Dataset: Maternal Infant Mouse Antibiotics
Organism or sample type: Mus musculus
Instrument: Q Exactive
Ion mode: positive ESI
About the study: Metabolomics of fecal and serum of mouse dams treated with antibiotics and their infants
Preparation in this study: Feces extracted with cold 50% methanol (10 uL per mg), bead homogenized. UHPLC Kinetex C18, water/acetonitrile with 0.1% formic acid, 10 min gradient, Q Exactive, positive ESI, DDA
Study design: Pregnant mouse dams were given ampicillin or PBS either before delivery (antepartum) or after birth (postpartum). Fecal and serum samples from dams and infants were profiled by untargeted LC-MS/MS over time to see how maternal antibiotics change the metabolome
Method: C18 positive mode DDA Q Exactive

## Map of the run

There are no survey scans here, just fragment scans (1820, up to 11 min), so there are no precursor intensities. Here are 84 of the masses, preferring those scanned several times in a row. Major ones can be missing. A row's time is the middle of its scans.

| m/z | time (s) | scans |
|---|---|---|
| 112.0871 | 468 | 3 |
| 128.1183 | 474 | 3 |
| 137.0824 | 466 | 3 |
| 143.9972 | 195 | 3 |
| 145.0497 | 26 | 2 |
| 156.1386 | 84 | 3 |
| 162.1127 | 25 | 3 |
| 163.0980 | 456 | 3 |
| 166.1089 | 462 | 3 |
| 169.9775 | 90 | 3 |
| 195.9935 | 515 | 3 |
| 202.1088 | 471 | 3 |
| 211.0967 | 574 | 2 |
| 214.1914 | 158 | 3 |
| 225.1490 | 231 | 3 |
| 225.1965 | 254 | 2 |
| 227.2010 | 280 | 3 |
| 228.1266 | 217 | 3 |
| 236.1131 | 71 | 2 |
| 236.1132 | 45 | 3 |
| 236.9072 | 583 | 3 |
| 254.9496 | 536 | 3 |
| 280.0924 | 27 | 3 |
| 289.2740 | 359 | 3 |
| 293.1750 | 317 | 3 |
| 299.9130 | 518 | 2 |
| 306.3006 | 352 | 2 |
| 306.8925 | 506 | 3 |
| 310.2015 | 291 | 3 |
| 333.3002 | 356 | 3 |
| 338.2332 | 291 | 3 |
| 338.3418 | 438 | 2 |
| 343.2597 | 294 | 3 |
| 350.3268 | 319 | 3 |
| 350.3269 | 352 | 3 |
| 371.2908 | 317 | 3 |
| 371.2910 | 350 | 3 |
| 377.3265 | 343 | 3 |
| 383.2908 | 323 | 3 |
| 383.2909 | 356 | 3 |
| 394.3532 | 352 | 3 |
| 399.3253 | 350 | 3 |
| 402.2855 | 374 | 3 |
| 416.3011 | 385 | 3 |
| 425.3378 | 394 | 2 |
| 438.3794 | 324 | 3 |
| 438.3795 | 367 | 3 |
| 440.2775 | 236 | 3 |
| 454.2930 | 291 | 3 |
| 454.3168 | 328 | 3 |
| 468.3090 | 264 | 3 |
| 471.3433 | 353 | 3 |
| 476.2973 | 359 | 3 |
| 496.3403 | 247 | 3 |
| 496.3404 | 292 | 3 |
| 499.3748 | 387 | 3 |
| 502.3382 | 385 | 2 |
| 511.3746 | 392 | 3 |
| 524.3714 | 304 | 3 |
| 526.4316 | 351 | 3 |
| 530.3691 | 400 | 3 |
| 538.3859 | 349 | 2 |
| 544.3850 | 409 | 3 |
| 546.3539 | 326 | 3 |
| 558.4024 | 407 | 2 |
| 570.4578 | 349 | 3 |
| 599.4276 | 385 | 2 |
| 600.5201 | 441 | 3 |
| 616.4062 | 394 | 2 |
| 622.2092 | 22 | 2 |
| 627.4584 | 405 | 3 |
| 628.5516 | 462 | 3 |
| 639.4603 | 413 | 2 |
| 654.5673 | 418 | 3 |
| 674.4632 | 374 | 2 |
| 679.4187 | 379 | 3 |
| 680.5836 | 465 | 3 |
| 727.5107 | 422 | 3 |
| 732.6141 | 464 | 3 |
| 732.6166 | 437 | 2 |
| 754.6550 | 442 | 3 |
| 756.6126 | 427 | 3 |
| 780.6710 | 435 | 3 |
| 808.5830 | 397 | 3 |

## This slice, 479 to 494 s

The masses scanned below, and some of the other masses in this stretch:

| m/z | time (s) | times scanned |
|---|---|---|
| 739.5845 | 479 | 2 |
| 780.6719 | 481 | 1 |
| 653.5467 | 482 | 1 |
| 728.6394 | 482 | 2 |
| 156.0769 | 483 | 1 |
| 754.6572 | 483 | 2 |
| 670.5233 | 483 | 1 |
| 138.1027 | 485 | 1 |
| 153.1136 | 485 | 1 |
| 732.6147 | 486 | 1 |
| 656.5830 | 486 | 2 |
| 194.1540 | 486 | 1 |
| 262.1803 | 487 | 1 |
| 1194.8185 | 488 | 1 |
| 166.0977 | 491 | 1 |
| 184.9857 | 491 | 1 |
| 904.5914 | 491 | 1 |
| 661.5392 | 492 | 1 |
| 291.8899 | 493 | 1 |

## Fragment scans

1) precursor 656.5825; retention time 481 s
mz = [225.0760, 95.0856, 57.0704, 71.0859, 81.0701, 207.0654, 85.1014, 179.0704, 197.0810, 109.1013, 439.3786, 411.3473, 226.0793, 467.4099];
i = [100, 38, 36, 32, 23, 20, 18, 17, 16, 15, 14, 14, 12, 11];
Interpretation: The ion is C39H78NO6+. Estimated probability 1.00. Likely class: Glycerolipids.
Peaks:
- 57.0704 C4H9+
- 71.0859 C5H11+
- 81.0701 C6H9+
- 85.1014 C6H13+
- 95.0856 C7H11+
- 109.1013 C8H13+
- 179.0704 C10H11O3+
- 197.0810 C10H13O4+
- 411.3473 C25H47O4+
- 439.3786 C27H51O4+
- 467.4099 C29H55O4+

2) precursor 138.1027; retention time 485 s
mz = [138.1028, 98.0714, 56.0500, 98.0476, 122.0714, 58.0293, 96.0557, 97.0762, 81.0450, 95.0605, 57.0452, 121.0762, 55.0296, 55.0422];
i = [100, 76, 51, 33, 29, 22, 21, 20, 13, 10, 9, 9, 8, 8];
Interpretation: C7H12N3+; most likely C7H11N3 as [M+H]+. No structure assigned. Estimated probability 0.81.
Peaks:
- 55.0296 C2H3N2+ (C5H9N lost)
- 56.0500 C3H6N+ (C4H6N2 lost)
- 57.0452 C2H5N2+ (C5H7N lost)
- 81.0450 C4H5N2+ (C3H7N lost)
- 95.0605 C5H7N2+ (C2H5N lost)
- 96.0557 C4H6N3+ (C3H6 lost)
- 97.0762 C5H9N2+ (C2H3N lost)
- 98.0714 C4H8N3+ (C3H4 lost)
- 121.0762 C7H9N2+ (NH3 lost)
- 122.0714 C6H8N3+ (CH4 lost)
- 138.1028 precursor

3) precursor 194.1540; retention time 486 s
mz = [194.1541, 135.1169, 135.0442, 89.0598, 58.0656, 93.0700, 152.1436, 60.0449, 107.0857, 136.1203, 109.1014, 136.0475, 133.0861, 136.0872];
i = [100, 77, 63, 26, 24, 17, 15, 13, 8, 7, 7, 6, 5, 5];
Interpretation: C12H20NO+; most likely C12H19NO as [M+H]+. No structure assigned. Estimated probability 0.84.
Peaks:
- 58.0656 C3H8N+
- 60.0449 C2H6NO+
- 93.0700 C7H9+
- 107.0857 C8H11+ (C4H9NO lost)
- 109.1014 C8H13+ (C4H7NO lost)
- 135.1169 C10H15+ (C2H5NO lost)
- 152.1436 C10H18N+ (C2H2O lost)
- 194.1541 precursor
Chance of each structure for C12H19NO [M+H]+:
- 6% N-(1-adamantyl)acetamide, CC(=O)NC12CC3CC(CC(C3)C1)C2
- 4% N-(4,7,7-trimethyl-3-bicyclo[4.1.0]hept-4-enyl)acetamide, CC(=O)NC1CC2C(C=C1C)C2(C)C
- 90% something else

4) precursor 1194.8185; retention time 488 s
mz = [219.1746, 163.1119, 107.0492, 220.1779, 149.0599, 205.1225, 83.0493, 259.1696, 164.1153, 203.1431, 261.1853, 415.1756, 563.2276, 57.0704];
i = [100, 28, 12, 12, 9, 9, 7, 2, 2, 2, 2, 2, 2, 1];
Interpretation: [M+NH4]+ of C73H108O12; a weak lead is Antioxidant 1010, CC(C)(C)c1cc(CCC(=O)OCC(COC(=O)CCc2cc(C(C)(C)C)c(O)c(C(C)(C)C)c2)(COC(=O)CCc2cc(C(C)(C)C)c(O)c(C(C)(C)C)c2)COC(=O)CCc2cc(C(C)(C)C)c(O)c(C(C)(C)C)c2)cc(C(C)(C)C)c1O or something close to it. Estimated probability 0.68.
Peaks:
- 83.0493 C5H7O+
- 107.0492 C7H7O+
- 149.0599 C9H9O2+
- 163.1119 C11H15O+
- 205.1225 C13H17O2+
- 219.1746 C15H23O+
Chance of each structure for C73H108O12 [M+NH4]+:
- 46% Antioxidant 1010, CC(C)(C)c1cc(CCC(=O)OCC(COC(=O)CCc2cc(C(C)(C)C)c(O)c(C(C)(C)C)c2)(COC(=O)CCc2cc(C(C)(C)C)c(O)c(C(C)(C)C)c2)COC(=O)CCc2cc(C(C)(C)C)c(O)c(C(C)(C)C)c2)cc(C(C)(C)C)c1O
- 54% something else

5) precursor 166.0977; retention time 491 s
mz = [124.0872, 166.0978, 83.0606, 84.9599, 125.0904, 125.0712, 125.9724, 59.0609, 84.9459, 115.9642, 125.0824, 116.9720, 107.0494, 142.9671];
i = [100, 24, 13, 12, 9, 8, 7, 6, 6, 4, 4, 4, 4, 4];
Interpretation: C8H12N3O+; most likely C8H11N3O as [M+H]+. No structure assigned. Estimated probability 0.86.
Peaks:
- 59.0609 C2H7N2+
- 83.0606 C4H7N2+ (C4H5NO lost)
- 124.0872 C6H10N3+ (C2H2O lost)
- 125.0712 C6H9N2O+ (C2H3N lost)
- 166.0978 precursor
Chance of each structure for C8H11N3O [M+H]+:
- 9% N-(2,5-dimethylpyrimidin-4-yl)acetamide, CC(=O)Nc1nc(C)ncc1C (in silico)
- 4% CC(=O)Nc1cnc(C)nc1C (in silico)
- 4% CC(=O)Nc1nc(C)cnc1C (in silico)
- 83% something else

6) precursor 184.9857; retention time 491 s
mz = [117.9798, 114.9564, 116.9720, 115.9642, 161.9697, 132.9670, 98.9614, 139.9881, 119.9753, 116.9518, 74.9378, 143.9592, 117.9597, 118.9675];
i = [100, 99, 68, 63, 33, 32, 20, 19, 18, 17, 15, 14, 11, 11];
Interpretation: Reads as inorganic or metal-containing ion. Estimated probability 0.80.

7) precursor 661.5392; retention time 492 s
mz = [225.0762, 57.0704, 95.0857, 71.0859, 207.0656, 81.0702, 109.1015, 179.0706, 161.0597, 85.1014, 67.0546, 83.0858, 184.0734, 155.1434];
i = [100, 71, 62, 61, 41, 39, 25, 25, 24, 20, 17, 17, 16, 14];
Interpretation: The ion is C39H74NaO6+. Estimated probability 0.98. Likely class: Glycerolipids. This ion alone may not settle the call.
Peaks:
- 57.0704 C4H9+
- 67.0546 C5H7+
- 71.0859 C5H11+
- 81.0702 C6H9+
- 83.0858 C6H11+
- 85.1014 C6H13+
- 95.0857 C7H11+
- 109.1015 C8H13+
- 155.1434 C10H19O+
- 161.0597 C10H9O2+
- 179.0706 C10H11O3+

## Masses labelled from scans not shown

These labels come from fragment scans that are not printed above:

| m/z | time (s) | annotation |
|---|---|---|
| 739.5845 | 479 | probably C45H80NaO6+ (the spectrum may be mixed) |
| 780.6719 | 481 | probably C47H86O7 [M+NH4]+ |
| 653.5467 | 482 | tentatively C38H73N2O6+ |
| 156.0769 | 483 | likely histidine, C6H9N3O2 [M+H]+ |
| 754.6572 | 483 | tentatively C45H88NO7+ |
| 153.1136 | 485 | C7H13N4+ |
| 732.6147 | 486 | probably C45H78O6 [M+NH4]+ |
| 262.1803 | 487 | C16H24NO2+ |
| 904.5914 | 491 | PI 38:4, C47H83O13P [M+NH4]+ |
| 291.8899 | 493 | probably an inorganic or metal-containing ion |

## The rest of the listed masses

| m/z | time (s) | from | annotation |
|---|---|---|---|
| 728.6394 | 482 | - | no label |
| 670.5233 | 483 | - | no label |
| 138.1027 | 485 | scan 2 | probably C7H11N3 [M+H]+ |
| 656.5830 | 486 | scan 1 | C39H78NO6+ |
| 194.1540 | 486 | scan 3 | probably C12H19NO [M+H]+ |
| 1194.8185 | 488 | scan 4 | tentatively Antioxidant 1010 or an isomer, C73H108O12 [M+NH4]+, usually a lab contaminant |
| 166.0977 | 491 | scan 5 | probably C8H11N3O [M+H]+ |
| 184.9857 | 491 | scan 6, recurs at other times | probably an inorganic or metal-containing ion (perhaps background, or a peak's tail) |
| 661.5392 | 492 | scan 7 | probably C39H74NaO6+ |